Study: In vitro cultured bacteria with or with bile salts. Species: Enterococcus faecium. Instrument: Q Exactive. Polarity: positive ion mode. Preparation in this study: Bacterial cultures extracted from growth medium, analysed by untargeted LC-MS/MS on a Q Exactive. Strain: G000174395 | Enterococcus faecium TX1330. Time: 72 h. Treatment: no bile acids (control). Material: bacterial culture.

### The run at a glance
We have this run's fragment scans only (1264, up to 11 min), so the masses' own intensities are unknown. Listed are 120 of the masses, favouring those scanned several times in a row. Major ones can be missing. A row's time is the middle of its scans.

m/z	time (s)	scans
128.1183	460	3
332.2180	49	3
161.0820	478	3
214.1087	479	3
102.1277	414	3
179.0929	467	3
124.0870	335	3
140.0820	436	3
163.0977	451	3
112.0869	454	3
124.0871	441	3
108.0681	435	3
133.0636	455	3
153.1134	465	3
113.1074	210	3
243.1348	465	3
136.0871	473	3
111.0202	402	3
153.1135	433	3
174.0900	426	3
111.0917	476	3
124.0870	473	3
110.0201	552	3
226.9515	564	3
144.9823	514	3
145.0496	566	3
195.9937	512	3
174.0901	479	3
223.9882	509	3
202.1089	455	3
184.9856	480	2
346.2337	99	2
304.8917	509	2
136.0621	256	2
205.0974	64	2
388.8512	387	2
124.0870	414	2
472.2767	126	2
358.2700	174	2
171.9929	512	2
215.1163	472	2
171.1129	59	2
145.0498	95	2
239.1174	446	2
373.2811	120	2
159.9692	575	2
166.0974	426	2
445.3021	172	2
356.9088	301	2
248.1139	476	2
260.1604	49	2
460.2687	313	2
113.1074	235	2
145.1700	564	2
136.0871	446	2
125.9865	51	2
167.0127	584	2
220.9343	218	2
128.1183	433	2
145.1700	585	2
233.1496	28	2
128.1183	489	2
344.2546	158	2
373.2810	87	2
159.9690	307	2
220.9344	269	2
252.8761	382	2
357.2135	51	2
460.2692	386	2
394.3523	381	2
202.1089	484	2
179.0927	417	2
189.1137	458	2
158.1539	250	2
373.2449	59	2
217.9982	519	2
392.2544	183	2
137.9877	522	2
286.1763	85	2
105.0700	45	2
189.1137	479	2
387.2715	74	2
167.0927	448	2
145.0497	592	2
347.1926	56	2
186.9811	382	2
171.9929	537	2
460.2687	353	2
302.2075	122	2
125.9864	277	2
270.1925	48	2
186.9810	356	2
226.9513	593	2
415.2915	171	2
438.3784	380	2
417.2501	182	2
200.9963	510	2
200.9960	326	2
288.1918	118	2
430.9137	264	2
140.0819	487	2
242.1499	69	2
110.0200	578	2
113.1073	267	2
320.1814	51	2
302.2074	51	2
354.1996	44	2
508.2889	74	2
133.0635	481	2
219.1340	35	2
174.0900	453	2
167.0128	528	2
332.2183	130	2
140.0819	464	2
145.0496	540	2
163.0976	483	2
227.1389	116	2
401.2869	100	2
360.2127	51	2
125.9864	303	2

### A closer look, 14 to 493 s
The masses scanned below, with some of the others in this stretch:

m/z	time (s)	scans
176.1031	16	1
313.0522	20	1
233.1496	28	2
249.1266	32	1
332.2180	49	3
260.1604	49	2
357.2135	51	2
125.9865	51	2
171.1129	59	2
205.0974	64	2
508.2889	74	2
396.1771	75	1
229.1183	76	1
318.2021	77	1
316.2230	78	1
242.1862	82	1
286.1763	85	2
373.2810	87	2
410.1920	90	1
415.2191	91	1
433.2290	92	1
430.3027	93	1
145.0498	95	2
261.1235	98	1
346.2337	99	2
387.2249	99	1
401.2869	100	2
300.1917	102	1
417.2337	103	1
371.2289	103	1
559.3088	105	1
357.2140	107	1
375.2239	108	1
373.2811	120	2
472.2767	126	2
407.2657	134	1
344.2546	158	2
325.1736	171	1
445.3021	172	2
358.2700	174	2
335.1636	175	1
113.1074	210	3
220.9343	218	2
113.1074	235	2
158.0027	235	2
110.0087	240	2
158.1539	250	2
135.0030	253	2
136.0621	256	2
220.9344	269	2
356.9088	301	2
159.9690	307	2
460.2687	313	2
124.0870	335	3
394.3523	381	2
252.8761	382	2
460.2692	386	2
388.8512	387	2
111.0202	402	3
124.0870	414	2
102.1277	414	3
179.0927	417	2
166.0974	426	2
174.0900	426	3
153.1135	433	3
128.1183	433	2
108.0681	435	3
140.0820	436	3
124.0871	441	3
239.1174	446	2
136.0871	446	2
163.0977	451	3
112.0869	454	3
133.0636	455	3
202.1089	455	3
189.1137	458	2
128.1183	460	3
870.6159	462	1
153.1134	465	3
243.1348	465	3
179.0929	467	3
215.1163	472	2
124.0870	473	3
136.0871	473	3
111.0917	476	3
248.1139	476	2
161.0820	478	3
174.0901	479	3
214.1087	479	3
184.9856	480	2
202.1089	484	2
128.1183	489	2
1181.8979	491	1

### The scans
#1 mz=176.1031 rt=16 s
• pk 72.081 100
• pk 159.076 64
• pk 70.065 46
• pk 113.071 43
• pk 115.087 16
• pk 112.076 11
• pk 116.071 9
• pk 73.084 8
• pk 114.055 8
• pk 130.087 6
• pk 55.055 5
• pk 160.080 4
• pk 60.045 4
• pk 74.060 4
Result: Tentatively Citrulline, NC(=O)NCCCC(N)C(=O)O (C6H13N3O3, [M+H]+). Confidence 0.62. Class: Carboxylic acids and derivatives.
Possible structures for C6H13N3O3 [M+H]+ (probability): Citrulline, NC(=O)NCCCC(N)C(=O)O, p=62% | something else, p=38%
Peak formulas, by exact mass: m/z 55.055 C4H7+ | m/z 60.045 C2H6NO+ | m/z 70.065 C4H8N+ | m/z 72.081 C4H10N+ | m/z 74.060 C3H8NO+ | m/z 113.071 C5H9N2O+ loss of CH5NO2 | m/z 114.055 C5H8NO2+ loss of CH6N2O | m/z 115.087 C5H11N2O+ loss of CH3NO2 | m/z 116.071 C5H10NO2+ loss of CH4N2O | m/z 159.076 C6H11N2O3+ loss of NH3

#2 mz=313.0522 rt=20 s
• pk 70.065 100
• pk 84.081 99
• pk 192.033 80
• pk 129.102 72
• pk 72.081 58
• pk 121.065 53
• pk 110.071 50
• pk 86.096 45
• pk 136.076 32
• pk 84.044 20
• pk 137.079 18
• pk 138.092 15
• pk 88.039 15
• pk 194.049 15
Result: Likely formula C9H16N2O6S2 ([M+H]+, ion C9H17N2O6S2+). This scan alone may not settle the call. Confidence 0.91.
Possible structures for C9H16N2O6S2 [M+H]+ (probability): CC(O)C(=O)NC(CSSCC(N)C(=O)O)C(=O)O (in silico), p=16% | CC(NC(CSSCC(N)C(=O)O)C(=O)O)C(=O)O, p=3% | something else, p=81%
Peak formulas, by exact mass: m/z 70.065 C4H8N+ | m/z 72.081 C4H10N+ | m/z 84.044 C4H6NO+ | m/z 84.081 C5H10N+ | m/z 86.096 C5H12N+ | m/z 88.039 C3H6NO2+ | m/z 121.065 C8H9O+ | m/z 129.102 C6H13N2O+ | m/z 136.076 C8H10NO+ | m/z 138.092 C8H12NO+ | m/z 192.033 C6H10NO4S+ | m/z 194.049 C6H12NO4S+

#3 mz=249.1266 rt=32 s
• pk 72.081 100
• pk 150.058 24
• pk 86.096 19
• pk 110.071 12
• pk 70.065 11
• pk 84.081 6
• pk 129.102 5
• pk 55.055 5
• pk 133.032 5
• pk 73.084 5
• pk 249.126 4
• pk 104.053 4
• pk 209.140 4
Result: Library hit: CSCCC(NC(=O)C(N)C(C)C)C(=O)O; C10H20N2O3S; [M+H]+.
Peak formulas, by exact mass: m/z 55.055 C4H7+ | m/z 70.065 C4H8N+ | m/z 72.081 C4H10N+ valine immonium | m/z 84.081 C5H10N+ | m/z 86.096 C5H12N+ | m/z 104.053 C4H10NS+ | m/z 133.032 C5H9O2S+ from *C(CCSC)C(=O)O | m/z 150.058 C5H12NO2S+ from *NC(CCSC)C(=O)O | m/z 249.126 C10H21N2O3S+ (precursor)

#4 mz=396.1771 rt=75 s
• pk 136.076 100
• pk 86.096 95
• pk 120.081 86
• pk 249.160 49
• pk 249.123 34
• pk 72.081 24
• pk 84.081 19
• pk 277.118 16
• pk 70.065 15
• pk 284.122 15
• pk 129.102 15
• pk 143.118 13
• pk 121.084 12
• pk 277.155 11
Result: Likely formula C18H25N3O7 ([M+H]+, ion C18H26N3O7+). Confidence 0.95.
Possible structures for C18H25N3O7 [M+H]+ (probability): Val-Asp-Tyr, CC(C)C(N)C(=O)NC(CC(=O)O)C(=O)NC(Cc1ccc(O)cc1)C(=O)O, p=49% | something else, p=51%
Peak formulas, by exact mass: m/z 70.065 C4H8N+ | m/z 72.081 C4H10N+ | m/z 84.081 C5H10N+ | m/z 86.096 C5H12N+ | m/z 120.081 C8H10N+ | m/z 129.102 C6H13N2O+ | m/z 136.076 C8H10NO+ | m/z 143.118 C7H15N2O+ | m/z 249.123 C13H17N2O3+ | m/z 249.160 C14H21N2O2+ | m/z 277.118 C14H17N2O4+ | m/z 277.155 C15H21N2O3+

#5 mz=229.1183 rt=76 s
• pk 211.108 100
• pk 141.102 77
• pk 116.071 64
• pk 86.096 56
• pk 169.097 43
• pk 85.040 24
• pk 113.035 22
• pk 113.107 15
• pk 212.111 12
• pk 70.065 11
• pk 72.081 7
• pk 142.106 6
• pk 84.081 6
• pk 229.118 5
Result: Likely formula C10H16N2O4 ([M+H]+, ion C10H17N2O4+). Confidence 0.97. Class: Carboxylic acids and derivatives.
Possible structures for C10H16N2O4 [M+H]+ (probability): CC(C)CC1NC(=O)C(CC(=O)O)NC1=O, p=17% | 2-(5-butan-2-yl-3,6-dioxopiperazin-2-yl)acetic acid, CCC(C)C1NC(=O)C(CC(=O)O)NC1=O (in silico), p=4% | something else, p=79%
Peak formulas, by exact mass: m/z 70.065 C4H8N+ | m/z 72.081 C4H10N+ | m/z 84.081 C5H10N+ | m/z 85.040 C3H5N2O+ | m/z 86.096 C5H12N+ | m/z 113.035 C4H5N2O2+ | m/z 113.107 C6H13N2+ | m/z 116.071 C5H10NO2+ | m/z 141.102 C7H13N2O+ loss of C3H4O3 | m/z 169.097 C8H13N2O2+ loss of C2H4O2 | m/z 211.108 C10H15N2O3+ loss of H2O | m/z 229.118 C10H17N2O4+ (precursor)

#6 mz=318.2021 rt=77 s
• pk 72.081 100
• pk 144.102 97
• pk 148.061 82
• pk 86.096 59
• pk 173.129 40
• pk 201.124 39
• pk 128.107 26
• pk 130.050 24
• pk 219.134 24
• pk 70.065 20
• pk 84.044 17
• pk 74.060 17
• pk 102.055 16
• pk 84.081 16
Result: Likely formula C14H27N3O5 ([M+H]+, ion C14H28N3O5+). Confidence 0.98.
Peak formulas, by exact mass: m/z 70.065 C4H8N+ | m/z 72.081 C4H10N+ | m/z 74.060 C3H8NO+ | m/z 84.044 C4H6NO+ | m/z 84.081 C5H10N+ | m/z 86.096 C5H12N+ | m/z 102.055 C4H8NO2+ | m/z 128.107 C7H14NO+ | m/z 130.050 C5H8NO3+ | m/z 144.102 C7H14NO2+ | m/z 148.061 C5H10NO4+ | m/z 173.129 C8H17N2O2+ | m/z 201.124 C9H17N2O3+ | m/z 219.134 C9H19N2O4+ loss of C5H9NO

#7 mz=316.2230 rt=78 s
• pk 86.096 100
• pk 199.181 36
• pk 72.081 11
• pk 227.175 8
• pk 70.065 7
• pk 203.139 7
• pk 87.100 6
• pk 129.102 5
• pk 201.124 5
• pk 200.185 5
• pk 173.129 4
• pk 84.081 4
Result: Likely formula C15H29N3O4 ([M+H]+, ion C15H30N3O4+). Confidence 1.00.
Peak formulas, by exact mass: m/z 70.065 C4H8N+ | m/z 72.081 C4H10N+ | m/z 86.096 C5H12N+ | m/z 129.102 C6H13N2O+ | m/z 199.181 C11H23N2O+ | m/z 201.124 C9H17N2O3+ | m/z 203.139 C9H19N2O3+ | m/z 227.175 C12H23N2O2+ loss of C3H7NO2

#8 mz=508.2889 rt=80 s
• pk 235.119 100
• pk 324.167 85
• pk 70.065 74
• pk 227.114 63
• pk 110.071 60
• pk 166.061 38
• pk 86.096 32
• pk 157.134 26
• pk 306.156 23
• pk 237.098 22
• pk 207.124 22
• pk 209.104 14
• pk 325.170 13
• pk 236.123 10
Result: Likely formula C23H37N7O6 ([M+H]+, ion C23H38N7O6+). Confidence 0.94. Class: Polypeptides.
Possible structures for C23H37N7O6 [M+H]+ (probability): CC(C)CC(NC(=O)C(C)N)C(=O)N1CCCC1C(=O)NC(Cc1c[nH]cn1)C(=O)NC(C)C(=O)O, p=28% | CCC(C)C(NC(=O)C(C)N)C(=O)N1CCCC1C(=O)NC(Cc1cnc[nH]1)C(=O)NC(C)C(=O)O (in silico), p=8% | something else, p=64%
Peak formulas, by exact mass: m/z 70.065 C4H8N+ | m/z 86.096 C5H12N+ | m/z 110.071 C5H8N3+ | m/z 157.134 C8H17N2O+ | m/z 166.061 C7H8N3O2+ | m/z 207.124 C10H15N4O+ | m/z 209.104 C9H13N4O2+ | m/z 227.114 C9H15N4O3+ | m/z 235.119 C11H15N4O2+ | m/z 237.098 C10H13N4O3+ | m/z 306.156 C14H20N5O3+ | m/z 324.167 C14H22N5O4+

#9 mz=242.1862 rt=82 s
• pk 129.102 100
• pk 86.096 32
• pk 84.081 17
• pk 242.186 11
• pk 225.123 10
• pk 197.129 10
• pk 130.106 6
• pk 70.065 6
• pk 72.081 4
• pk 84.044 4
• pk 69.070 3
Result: Composition C12H24N3O2+; not identified further. Confidence 0.98. Class: Carboxylic acids and derivatives.
Possible structures (probability): isoleucyl-lysine, CCC(C)C(N)C(=O)NC(CCCCN)C(=O)O as [M+H-H2O]+, p=9% | 3-(4-aminobutyl)-6-(2-methylpropyl)piperazine-2,5-dione, CC(C)CC1NC(=O)C(CCCCN)NC1=O as [M+H]+, p=8% | something else, p=83%
Peak formulas, by exact mass: m/z 70.065 C4H8N+ | m/z 84.081 C5H10N+ | m/z 86.096 C5H12N+ | m/z 129.102 C6H13N2O+ | m/z 197.129 C10H17N2O2+ loss of C2H7N | m/z 242.186 C12H24N3O2+ (precursor)

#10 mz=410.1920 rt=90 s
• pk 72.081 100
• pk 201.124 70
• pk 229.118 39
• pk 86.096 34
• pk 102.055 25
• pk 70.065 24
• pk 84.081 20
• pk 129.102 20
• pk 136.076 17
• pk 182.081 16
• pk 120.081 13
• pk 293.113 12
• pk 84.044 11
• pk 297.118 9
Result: Likely formula C19H27N3O7 ([M+H]+, ion C19H28N3O7+). Confidence 0.95.
Possible structures for C19H27N3O7 [M+H]+ (probability): Val-Glu-Tyr, CC(C)C(N)C(=O)NC(CCC(=O)O)C(=O)NC(Cc1ccc(O)cc1)C(=O)O, p=48% | Glu-Val-Tyr, CC(C)C(NC(=O)C(N)CCC(=O)O)C(=O)NC(Cc1ccc(O)cc1)C(=O)O, p=8% | something else, p=44%
Peak formulas, by exact mass: m/z 70.065 C4H8N+ | m/z 72.081 C4H10N+ | m/z 84.044 C4H6NO+ | m/z 84.081 C5H10N+ | m/z 86.096 C5H12N+ | m/z 102.055 C4H8NO2+ | m/z 120.081 C8H10N+ | m/z 129.102 C6H13N2O+ | m/z 136.076 C8H10NO+ | m/z 182.081 C9H12NO3+ | m/z 201.124 C9H17N2O3+ | m/z 229.118 C10H17N2O4+ | m/z 293.113 C14H17N2O5+

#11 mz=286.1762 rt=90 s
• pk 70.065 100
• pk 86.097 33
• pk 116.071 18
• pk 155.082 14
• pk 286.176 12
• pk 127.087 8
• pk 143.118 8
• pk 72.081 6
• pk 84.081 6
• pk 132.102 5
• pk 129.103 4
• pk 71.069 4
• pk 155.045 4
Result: Likely formula C13H23N3O4 ([M+H]+, ion C13H24N3O4+). Confidence 0.97.
Possible structures for C13H23N3O4 [M+H]+ (probability): Gly-Pro-Ile, CCC(C)C(NC(=O)C1CCCN1C(=O)CN)C(=O)O, p=15% | Gly-Pro-Leu, CC(C)CC(NC(=O)C1CCCN1C(=O)CN)C(=O)O, p=10% | something else, p=75%
Peak formulas, by exact mass: m/z 70.065 C4H8N+ | m/z 72.081 C4H10N+ | m/z 84.081 C5H10N+ | m/z 86.097 C5H12N+ | m/z 116.071 C5H10NO2+ | m/z 127.087 C6H11N2O+ | m/z 129.103 C6H13N2O+ | m/z 132.102 C6H14NO2+ | m/z 143.118 C7H15N2O+ | m/z 155.082 C7H11N2O2+ | m/z 286.176 C13H24N3O4+ (precursor)

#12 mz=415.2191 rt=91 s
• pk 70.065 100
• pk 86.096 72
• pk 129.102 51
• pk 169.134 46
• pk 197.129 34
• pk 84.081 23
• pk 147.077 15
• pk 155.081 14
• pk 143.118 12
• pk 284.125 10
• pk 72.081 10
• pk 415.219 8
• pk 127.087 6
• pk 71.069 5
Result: Likely formula C18H30N4O7 ([M+H]+, ion C18H31N4O7+). Confidence 0.95.
Peak formulas, by exact mass: m/z 70.065 C4H8N+ | m/z 72.081 C4H10N+ | m/z 84.081 C5H10N+ | m/z 86.096 C5H12N+ | m/z 127.087 C6H11N2O+ | m/z 129.102 C6H13N2O+ | m/z 143.118 C7H15N2O+ | m/z 147.077 C5H11N2O3+ | m/z 155.081 C7H11N2O2+ | m/z 169.134 C9H17N2O+ | m/z 197.129 C10H17N2O2+ | m/z 284.125 C12H18N3O5+ | m/z 415.219 C18H31N4O7+ (precursor)

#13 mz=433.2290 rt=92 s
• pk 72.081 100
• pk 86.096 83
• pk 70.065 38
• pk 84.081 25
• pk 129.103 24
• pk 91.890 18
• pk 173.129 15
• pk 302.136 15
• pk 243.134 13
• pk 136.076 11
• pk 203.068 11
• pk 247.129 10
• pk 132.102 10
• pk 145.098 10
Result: Likely formula C18H32N4O8 ([M+H]+, ion C18H33N4O8+). Confidence 0.94. Class: Polypeptides.
Peak formulas, by exact mass: m/z 70.065 C4H8N+ | m/z 72.081 C4H10N+ | m/z 84.081 C5H10N+ | m/z 86.096 C5H12N+ | m/z 129.103 C6H13N2O+ | m/z 132.102 C6H14NO2+ | m/z 136.076 C8H10NO+ | m/z 145.098 C6H13N2O2+ | m/z 173.129 C8H17N2O2+ | m/z 243.134 C11H19N2O4+ | m/z 247.129 C10H19N2O5+ | m/z 302.136 C12H20N3O6+

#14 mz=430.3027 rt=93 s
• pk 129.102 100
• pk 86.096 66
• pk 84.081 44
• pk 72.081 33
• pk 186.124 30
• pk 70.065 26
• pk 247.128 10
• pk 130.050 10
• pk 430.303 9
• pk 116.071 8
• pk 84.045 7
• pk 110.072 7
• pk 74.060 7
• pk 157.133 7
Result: Likely formula C20H39N5O5 ([M+H]+, ion C20H40N5O5+). Confidence 0.97.
Peak formulas, by exact mass: m/z 70.065 C4H8N+ | m/z 72.081 C4H10N+ | m/z 74.060 C3H8NO+ | m/z 84.045 C4H6NO+ | m/z 84.081 C5H10N+ | m/z 86.096 C5H12N+ | m/z 110.072 C5H8N3+ | m/z 116.071 C5H10NO2+ | m/z 129.102 C6H13N2O+ | m/z 130.050 C5H8NO3+ | m/z 157.133 C8H17N2O+ | m/z 186.124 C8H16N3O2+ | m/z 247.128 C10H19N2O5+ | m/z 430.303 C20H40N5O5+ (precursor)

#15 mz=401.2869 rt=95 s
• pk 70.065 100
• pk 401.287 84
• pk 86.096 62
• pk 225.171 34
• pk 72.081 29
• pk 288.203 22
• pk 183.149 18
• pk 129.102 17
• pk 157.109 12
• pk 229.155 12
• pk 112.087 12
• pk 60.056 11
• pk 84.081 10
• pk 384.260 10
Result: Likely formula C18H36N6O4 ([M+H]+, ion C18H37N6O4+). Confidence 0.98. Class: Polypeptides.
Possible structures for C18H36N6O4 [M+H]+ (probability): Arg-Ile-Ile, CCC(C)C(NC(=O)C(NC(=O)C(N)CCCN=C(N)N)C(C)CC)C(=O)O, p=8% | Arg-Ile-Leu, CCC(C)C(NC(=O)C(N)CCCN=C(N)N)C(=O)NC(CC(C)C)C(=O)O, p=4% | Arg-Leu-Ile, CCC(C)C(NC(=O)C(CC(C)C)NC(=O)C(N)CCCN=C(N)N)C(=O)O, p=4% | something else, p=84%
Peak formulas, by exact mass: m/z 70.065 C4H8N+ | m/z 72.081 C4H10N+ | m/z 84.081 C5H10N+ | m/z 86.096 C5H12N+ | m/z 112.087 C5H10N3+ | m/z 129.102 C6H13N2O+ | m/z 157.109 C6H13N4O+ | m/z 183.149 C10H19N2O+ | m/z 225.171 C11H21N4O+ | m/z 229.155 C11H21N2O3+ | m/z 288.203 C12H26N5O3+ | m/z 384.260 C18H34N5O4+ loss of NH3 | m/z 401.287 C18H37N6O4+ (precursor)

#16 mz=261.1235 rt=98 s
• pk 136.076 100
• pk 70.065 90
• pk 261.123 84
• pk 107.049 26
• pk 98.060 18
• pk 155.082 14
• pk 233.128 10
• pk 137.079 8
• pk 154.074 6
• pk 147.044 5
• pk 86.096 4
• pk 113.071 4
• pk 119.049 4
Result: Neutral formula C14H16N2O3 ([M+H]+); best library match cyclo(tyrosyl-prolyl), SMILES O=C1NC(Cc2ccc(O)cc2)C(=O)N2CCCC12. Regioisomers cannot be ruled out by MS2.
Peak formulas, by exact mass: m/z 70.065 C4H8N+ pyrrolinium (proline/pyrrolidine immonium) | m/z 98.060 C5H8NO+ | m/z 107.049 C7H7O+ hydroxybenzyl | m/z 113.071 C5H9N2O+ | m/z 119.049 C8H7O+ | m/z 136.076 C8H10NO+ tyrosine immonium | m/z 147.044 C9H7O2+ | m/z 155.082 C7H11N2O2+ from *C1NC(=O)C2CCCN2C1=O | m/z 233.128 C13H17N2O2+ loss of CO | m/z 261.123 C14H17N2O3+ (precursor)

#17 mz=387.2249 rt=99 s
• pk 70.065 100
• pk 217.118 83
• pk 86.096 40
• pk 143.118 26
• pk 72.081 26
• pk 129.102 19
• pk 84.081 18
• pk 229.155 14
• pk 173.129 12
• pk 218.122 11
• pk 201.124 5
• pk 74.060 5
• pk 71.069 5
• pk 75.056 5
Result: Likely formula C17H30N4O6 ([M+H]+, ion C17H31N4O6+). Confidence 0.98. Class: Polypeptides.
Possible structures for C17H30N4O6 [M+H]+ (probability): CCC(C)C(NC(=O)CN)C(=O)N1CCCC1C(=O)NC(C(=O)O)C(C)O (in silico), p=7% | CC(C)CC(NC(=O)CN)C(=O)N1CCCC1C(=O)NC(C(=O)O)C(C)O (in silico), p=3% | something else, p=90%
Peak formulas, by exact mass: m/z 70.065 C4H8N+ | m/z 72.081 C4H10N+ | m/z 74.060 C3H8NO+ | m/z 75.056 C2H7N2O+ | m/z 84.081 C5H10N+ | m/z 86.096 C5H12N+ | m/z 129.102 C6H13N2O+ | m/z 143.118 C7H15N2O+ | m/z 173.129 C8H17N2O2+ | m/z 201.124 C9H17N2O3+ | m/z 217.118 C9H17N2O4+ | m/z 229.155 C11H21N2O3+

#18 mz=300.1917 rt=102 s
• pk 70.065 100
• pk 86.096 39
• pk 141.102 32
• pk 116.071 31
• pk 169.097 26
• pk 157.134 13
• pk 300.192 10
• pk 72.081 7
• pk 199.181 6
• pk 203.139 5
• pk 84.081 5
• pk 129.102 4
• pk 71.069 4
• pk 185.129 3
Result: Likely formula C14H25N3O4 ([M+H]+, ion C14H26N3O4+). Confidence 0.98.
Possible structures for C14H25N3O4 [M+H]+ (probability): Ala-Ile-Pro, CCC(C)C(NC(=O)C(C)N)C(=O)N1CCCC1C(=O)O, p=21% | Ala-Leu-Pro, CC(C)CC(NC(=O)C(C)N)C(=O)N1CCCC1C(=O)O, p=7% | something else, p=72%
Peak formulas, by exact mass: m/z 70.065 C4H8N+ | m/z 72.081 C4H10N+ | m/z 84.081 C5H10N+ | m/z 86.096 C5H12N+ | m/z 116.071 C5H10NO2+ | m/z 129.102 C6H13N2O+ | m/z 141.102 C7H13N2O+ | m/z 157.134 C8H17N2O+ | m/z 169.097 C8H13N2O2+ | m/z 199.181 C11H23N2O+ | m/z 203.139 C9H19N2O3+ loss of C5H7NO | m/z 300.192 C14H26N3O4+ (precursor)

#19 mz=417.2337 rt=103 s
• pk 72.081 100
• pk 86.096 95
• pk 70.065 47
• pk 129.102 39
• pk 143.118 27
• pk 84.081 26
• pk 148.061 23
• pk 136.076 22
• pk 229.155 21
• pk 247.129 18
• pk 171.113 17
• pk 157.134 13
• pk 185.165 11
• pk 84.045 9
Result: Likely formula C18H32N4O7 ([M+H]+, ion C18H33N4O7+). Confidence 0.95.
Peak formulas, by exact mass: m/z 70.065 C4H8N+ | m/z 72.081 C4H10N+ | m/z 84.045 C4H6NO+ | m/z 84.081 C5H10N+ | m/z 86.096 C5H12N+ | m/z 129.102 C6H13N2O+ | m/z 136.076 C8H10NO+ | m/z 143.118 C7H15N2O+ | m/z 148.061 C5H10NO4+ | m/z 157.134 C8H17N2O+ | m/z 171.113 C8H15N2O2+ | m/z 185.165 C10H21N2O+ | m/z 229.155 C11H21N2O3+ | m/z 247.129 C10H19N2O5+

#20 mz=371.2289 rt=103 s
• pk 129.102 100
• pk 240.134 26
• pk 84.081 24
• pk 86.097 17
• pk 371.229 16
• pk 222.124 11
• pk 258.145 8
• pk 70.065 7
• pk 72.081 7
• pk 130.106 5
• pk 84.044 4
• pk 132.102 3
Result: Composition C17H31N4O5+; not identified further. Confidence 1.00.
Possible structures (probability): Glu-Lys-Leu, CC(C)CC(NC(=O)C(CCCCN)NC(=O)C(N)CCC(=O)O)C(=O)O as [M+H-H2O]+, p=6% | CC(C)CC(NC(=O)C(CCCCN)NC(=O)C1CCC(=O)N1)C(=O)O as [M+H]+ (in silico), p=4% | Glu-Lys-Ile, CCC(C)C(NC(=O)C(CCCCN)NC(=O)C(N)CCC(=O)O)C(=O)O as [M+H-H2O]+, p=4% | something else, p=86%
Peak formulas, by exact mass: m/z 70.065 C4H8N+ | m/z 72.081 C4H10N+ | m/z 84.044 C4H6NO+ | m/z 84.081 C5H10N+ | m/z 86.097 C5H12N+ | m/z 129.102 C6H13N2O+ | m/z 222.124 C11H16N3O2+ | m/z 240.134 C11H18N3O3+ | m/z 258.145 C11H20N3O4+ | m/z 371.229 C17H31N4O5+ (precursor)

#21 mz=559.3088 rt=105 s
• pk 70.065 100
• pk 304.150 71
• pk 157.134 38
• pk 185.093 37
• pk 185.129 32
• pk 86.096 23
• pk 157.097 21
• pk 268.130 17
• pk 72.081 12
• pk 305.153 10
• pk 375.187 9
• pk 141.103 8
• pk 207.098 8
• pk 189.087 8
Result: Likely formula C24H42N6O9 ([M+H]+, ion C24H43N6O9+). Confidence 0.97.
Peak formulas, by exact mass: m/z 70.065 C4H8N+ | m/z 72.081 C4H10N+ | m/z 86.096 C5H12N+ | m/z 141.103 C7H13N2O+ | m/z 157.097 C7H13N2O2+ | m/z 157.134 C8H17N2O+ | m/z 185.093 C8H13N2O3+ | m/z 185.129 C9H17N2O2+ | m/z 189.087 C7H13N2O4+ | m/z 207.098 C7H15N2O5+ | m/z 268.130 C12H18N3O4+ | m/z 304.150 C12H22N3O6+ | m/z 375.187 C15H27N4O7+

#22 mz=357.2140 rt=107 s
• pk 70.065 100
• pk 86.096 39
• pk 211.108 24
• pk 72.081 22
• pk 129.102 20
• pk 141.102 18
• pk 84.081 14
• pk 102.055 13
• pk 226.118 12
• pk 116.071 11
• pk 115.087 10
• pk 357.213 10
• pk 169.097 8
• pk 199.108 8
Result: Likely formula C16H28N4O5 ([M+H]+, ion C16H29N4O5+). Confidence 0.94.
Possible structures for C16H28N4O5 [M+H]+ (probability): CCC(C)C(NC(=O)CNC(=O)C(C)NC(=O)C1CCCN1)C(=O)O (in silico), p=6% | Pro-Gln-Ile, CCC(C)C(NC(=O)C(CCC(N)=O)NC(=O)C1CCCN1)C(=O)O, p=5% | something else, p=89%
Peak formulas, by exact mass: m/z 70.065 C4H8N+ | m/z 72.081 C4H10N+ | m/z 84.081 C5H10N+ | m/z 86.096 C5H12N+ | m/z 102.055 C4H8NO2+ | m/z 115.087 C5H11N2O+ | m/z 116.071 C5H10NO2+ | m/z 129.102 C6H13N2O+ | m/z 141.102 C7H13N2O+ | m/z 169.097 C8H13N2O2+ | m/z 199.108 C9H15N2O3+ | m/z 211.108 C10H15N2O3+ | m/z 226.118 C10H16N3O3+ | m/z 357.213 C16H29N4O5+ (precursor)

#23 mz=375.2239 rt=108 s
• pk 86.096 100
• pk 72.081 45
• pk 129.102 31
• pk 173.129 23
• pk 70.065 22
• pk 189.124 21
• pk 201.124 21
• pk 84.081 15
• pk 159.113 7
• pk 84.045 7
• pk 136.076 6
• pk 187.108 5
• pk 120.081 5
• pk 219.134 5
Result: Likely formula C16H30N4O6 ([M+H]+, ion C16H31N4O6+). Confidence 0.97. Class: Polypeptides.
Peak formulas, by exact mass: m/z 70.065 C4H8N+ | m/z 72.081 C4H10N+ | m/z 84.045 C4H6NO+ | m/z 84.081 C5H10N+ | m/z 86.096 C5H12N+ | m/z 120.081 C8H10N+ | m/z 129.102 C6H13N2O+ | m/z 136.076 C8H10NO+ | m/z 159.113 C7H15N2O2+ | m/z 173.129 C8H17N2O2+ | m/z 187.108 C8H15N2O3+ | m/z 189.124 C8H17N2O3+ | m/z 201.124 C9H17N2O3+ | m/z 219.134 C9H19N2O4+

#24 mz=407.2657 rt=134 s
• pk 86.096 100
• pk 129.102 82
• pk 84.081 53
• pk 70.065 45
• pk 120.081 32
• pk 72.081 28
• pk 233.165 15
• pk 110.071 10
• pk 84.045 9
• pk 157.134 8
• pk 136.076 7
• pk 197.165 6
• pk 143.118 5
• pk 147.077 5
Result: Likely formula C21H34N4O4 ([M+H]+, ion C21H35N4O4+). Confidence 0.97.
Possible structures for C21H34N4O4 [M+H]+ (probability): Lys-Leu-Phe, CC(C)CC(NC(=O)C(N)CCCCN)C(=O)NC(Cc1ccccc1)C(=O)O, p=17% | Lys-Ile-Phe, CCC(C)C(NC(=O)C(N)CCCCN)C(=O)NC(Cc1ccccc1)C(=O)O, p=12% | Leu-Lys-Phe, CC(C)CC(N)C(=O)NC(CCCCN)C(=O)NC(Cc1ccccc1)C(=O)O, p=5% | something else, p=66%
Peak formulas, by exact mass: m/z 70.065 C4H8N+ | m/z 72.081 C4H10N+ | m/z 84.045 C4H6NO+ | m/z 84.081 C5H10N+ | m/z 86.096 C5H12N+ | m/z 110.071 C5H8N3+ | m/z 120.081 C8H10N+ | m/z 129.102 C6H13N2O+ | m/z 136.076 C8H10NO+ | m/z 143.118 C7H15N2O+ | m/z 147.077 C5H11N2O3+ | m/z 157.134 C8H17N2O+ | m/z 197.165 C11H21N2O+ | m/z 233.165 C14H21N2O+

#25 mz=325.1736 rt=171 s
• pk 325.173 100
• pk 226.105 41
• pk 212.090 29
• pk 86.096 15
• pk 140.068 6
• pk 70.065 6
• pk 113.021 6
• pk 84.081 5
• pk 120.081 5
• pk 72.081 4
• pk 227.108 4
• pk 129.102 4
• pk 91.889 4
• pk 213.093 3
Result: Best ion formula, uncertain: C14H26N2NaO5+. Confidence 0.80.
Peak formulas, by exact mass: m/z 70.065 C4H8N+ | m/z 72.081 C4H10N+ | m/z 84.081 C5H10N+ | m/z 86.096 C5H12N+ | m/z 113.021 C3H6NaO3+ | m/z 120.081 C8H10N+ | m/z 129.102 C6H13N2O+ | m/z 140.068 C5H11NNaO2+ | m/z 212.090 C8H15NNaO4+ | m/z 226.105 C9H17NNaO4+ loss of C5H9NO | m/z 325.173 C14H26N2NaO5+ (precursor)

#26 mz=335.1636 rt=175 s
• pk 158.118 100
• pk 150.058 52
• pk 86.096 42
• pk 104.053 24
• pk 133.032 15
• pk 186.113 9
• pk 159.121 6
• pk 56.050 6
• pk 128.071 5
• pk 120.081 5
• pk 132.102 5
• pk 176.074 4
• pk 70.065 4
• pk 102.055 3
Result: Likely formula C14H26N2O5S ([M+H]+, ion C14H27N2O5S+). Confidence 0.99.
Peak formulas, by exact mass: m/z 56.050 C3H6N+ | m/z 86.096 C5H12N+ | m/z 104.053 C4H10NS+ | m/z 120.081 C8H10N+ | m/z 128.071 C6H10NO2+ | m/z 132.102 C6H14NO2+ | m/z 133.032 C5H9O2S+ | m/z 150.058 C5H12NO2S+ | m/z 158.118 C8H16NO2+ | m/z 176.074 C7H14NO2S+ | m/z 186.113 C9H16NO3+

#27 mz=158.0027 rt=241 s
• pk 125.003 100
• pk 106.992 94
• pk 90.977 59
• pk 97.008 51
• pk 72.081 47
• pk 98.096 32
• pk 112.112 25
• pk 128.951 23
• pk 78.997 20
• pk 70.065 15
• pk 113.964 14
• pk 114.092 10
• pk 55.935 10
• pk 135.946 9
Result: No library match. Formula: undetermined.

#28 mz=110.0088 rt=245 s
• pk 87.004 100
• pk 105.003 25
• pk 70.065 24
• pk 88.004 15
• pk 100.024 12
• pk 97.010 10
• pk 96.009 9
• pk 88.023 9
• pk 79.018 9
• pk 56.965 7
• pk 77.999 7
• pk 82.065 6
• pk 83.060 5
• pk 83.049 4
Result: Reads as magnesium adduct ion (MgC3H4NO2+). Confidence 0.94.

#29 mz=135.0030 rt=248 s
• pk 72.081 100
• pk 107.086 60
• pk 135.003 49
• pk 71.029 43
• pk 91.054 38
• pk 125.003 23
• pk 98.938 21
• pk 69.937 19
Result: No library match. Formula: undetermined.

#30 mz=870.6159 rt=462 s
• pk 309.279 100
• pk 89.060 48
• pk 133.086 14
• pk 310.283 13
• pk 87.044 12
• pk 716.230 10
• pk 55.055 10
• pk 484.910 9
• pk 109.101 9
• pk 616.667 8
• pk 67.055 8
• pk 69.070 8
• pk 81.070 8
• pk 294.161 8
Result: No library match. Formula: undetermined. Low-mass fragments fit 133.086 C6H13O3+, 109.101 C8H13+, 89.060 C4H9O2+, 87.044 C4H7O2+, 81.070 C6H9+, 69.070 C5H9+, 67.055 C5H7+, 55.055 C4H7+.

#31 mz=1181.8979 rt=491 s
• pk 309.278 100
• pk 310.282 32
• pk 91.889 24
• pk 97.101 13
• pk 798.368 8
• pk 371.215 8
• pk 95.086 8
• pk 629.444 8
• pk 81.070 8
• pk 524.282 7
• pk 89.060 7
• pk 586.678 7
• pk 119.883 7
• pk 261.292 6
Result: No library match. Formula: undetermined. Low-mass fragments fit 97.101 C7H13+, 95.086 C7H11+, 89.060 C4H9O2+, 81.070 C6H9+.

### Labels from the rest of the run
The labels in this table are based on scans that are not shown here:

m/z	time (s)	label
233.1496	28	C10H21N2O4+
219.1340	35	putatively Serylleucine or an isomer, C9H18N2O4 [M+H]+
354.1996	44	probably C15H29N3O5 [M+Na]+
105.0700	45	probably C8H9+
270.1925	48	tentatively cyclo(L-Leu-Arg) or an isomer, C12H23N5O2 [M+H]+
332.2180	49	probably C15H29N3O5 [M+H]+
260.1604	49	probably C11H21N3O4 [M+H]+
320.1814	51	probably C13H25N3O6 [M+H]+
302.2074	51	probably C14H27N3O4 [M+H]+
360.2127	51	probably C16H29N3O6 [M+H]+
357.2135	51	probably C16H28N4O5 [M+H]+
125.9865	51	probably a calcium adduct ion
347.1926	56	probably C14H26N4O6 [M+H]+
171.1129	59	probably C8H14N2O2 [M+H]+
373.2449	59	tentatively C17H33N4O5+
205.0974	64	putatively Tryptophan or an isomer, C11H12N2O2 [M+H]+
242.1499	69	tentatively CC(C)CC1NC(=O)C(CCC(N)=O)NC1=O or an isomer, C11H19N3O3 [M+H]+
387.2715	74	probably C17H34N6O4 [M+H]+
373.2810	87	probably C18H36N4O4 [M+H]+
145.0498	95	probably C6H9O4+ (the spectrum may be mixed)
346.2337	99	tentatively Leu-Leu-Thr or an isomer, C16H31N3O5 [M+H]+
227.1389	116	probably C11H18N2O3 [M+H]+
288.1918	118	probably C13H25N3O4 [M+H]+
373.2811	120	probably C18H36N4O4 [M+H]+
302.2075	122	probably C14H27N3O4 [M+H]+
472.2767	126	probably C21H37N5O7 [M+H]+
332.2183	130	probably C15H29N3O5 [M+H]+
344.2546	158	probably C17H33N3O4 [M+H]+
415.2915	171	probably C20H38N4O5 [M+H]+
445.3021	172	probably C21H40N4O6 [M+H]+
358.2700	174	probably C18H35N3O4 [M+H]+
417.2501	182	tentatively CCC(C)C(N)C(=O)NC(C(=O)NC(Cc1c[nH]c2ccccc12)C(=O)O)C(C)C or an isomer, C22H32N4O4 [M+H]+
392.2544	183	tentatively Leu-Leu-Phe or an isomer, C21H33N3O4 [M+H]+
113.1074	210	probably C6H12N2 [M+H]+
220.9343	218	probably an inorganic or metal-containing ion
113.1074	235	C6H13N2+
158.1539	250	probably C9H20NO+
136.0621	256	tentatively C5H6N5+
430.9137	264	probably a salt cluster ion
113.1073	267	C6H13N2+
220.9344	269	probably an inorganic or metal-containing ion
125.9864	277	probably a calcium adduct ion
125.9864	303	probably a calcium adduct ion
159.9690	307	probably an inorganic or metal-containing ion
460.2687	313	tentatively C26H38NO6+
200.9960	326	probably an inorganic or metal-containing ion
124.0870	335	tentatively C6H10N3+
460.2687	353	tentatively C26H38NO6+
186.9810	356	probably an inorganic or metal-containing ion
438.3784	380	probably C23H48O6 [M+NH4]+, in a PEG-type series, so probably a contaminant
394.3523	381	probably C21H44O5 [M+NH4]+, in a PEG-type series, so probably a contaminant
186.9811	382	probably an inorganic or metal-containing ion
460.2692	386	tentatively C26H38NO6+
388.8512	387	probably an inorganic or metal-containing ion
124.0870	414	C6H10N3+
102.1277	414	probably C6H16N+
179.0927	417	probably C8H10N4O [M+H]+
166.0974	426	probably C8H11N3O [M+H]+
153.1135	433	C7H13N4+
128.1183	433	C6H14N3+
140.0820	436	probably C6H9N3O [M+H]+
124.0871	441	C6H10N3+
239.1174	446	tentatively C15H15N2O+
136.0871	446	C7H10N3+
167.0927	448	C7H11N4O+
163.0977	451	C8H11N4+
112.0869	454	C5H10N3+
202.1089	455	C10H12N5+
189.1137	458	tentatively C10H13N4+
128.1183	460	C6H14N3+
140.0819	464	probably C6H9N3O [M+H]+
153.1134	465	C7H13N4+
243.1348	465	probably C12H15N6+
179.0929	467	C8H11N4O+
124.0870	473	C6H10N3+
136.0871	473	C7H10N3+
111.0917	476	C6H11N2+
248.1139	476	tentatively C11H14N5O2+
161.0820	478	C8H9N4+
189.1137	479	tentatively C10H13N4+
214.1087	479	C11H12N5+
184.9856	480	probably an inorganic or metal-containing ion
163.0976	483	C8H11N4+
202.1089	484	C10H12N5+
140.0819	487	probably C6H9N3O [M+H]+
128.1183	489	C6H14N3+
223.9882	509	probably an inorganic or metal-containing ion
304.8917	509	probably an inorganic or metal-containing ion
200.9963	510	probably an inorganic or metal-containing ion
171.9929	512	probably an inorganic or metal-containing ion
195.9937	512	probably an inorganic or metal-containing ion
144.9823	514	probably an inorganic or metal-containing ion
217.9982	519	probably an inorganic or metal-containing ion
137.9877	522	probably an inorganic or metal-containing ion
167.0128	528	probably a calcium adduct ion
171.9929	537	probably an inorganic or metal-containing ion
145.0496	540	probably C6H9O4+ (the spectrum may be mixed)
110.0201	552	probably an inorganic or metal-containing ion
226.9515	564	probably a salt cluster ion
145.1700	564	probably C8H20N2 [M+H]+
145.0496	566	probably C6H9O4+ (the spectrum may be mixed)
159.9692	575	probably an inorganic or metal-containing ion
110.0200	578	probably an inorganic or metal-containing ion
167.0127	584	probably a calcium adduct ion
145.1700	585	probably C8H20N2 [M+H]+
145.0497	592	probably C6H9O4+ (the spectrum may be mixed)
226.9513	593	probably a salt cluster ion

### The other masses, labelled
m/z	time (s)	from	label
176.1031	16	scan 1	tentatively Citrulline, C6H13N3O3 [M+H]+
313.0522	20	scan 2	probably C9H16N2O6S2 [M+H]+
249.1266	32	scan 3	putatively CSCCC(NC(=O)C(N)C(C)C)C(=O)O, C10H20N2O3S [M+H]+
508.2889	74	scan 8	probably C23H37N7O6 [M+H]+
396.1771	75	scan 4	probably C18H25N3O7 [M+H]+
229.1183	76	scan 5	probably C10H16N2O4 [M+H]+
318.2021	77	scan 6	probably C14H27N3O5 [M+H]+
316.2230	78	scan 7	probably C15H29N3O4 [M+H]+
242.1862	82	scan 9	C12H24N3O2+
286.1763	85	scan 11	probably C13H23N3O4 [M+H]+
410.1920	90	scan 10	probably C19H27N3O7 [M+H]+
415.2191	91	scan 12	probably C18H30N4O7 [M+H]+
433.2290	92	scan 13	probably C18H32N4O8 [M+H]+
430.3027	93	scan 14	probably C20H39N5O5 [M+H]+
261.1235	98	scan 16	putatively cyclo(tyrosyl-prolyl), C14H16N2O3 [M+H]+
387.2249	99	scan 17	probably C17H30N4O6 [M+H]+
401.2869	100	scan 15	probably C18H36N6O4 [M+H]+
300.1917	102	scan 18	probably C14H25N3O4 [M+H]+
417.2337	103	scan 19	probably C18H32N4O7 [M+H]+
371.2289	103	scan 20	C17H31N4O5+
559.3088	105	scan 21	probably C24H42N6O9 [M+H]+
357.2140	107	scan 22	probably C16H28N4O5 [M+H]+
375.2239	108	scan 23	probably C16H30N4O6 [M+H]+
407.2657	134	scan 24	probably C21H34N4O4 [M+H]+
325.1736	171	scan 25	tentatively C14H26N2NaO5+
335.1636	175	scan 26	probably C14H26N2O5S [M+H]+
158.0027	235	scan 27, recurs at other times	no label (perhaps background, or a peak's tail)
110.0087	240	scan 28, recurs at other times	probably a magnesium adduct ion (perhaps background, or a peak's tail)
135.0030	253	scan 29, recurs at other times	no label (perhaps background, or a peak's tail)
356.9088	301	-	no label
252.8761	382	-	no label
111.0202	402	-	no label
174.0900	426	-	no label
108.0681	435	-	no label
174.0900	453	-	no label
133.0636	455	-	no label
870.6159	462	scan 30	no label
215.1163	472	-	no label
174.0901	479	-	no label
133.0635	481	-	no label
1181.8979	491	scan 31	no label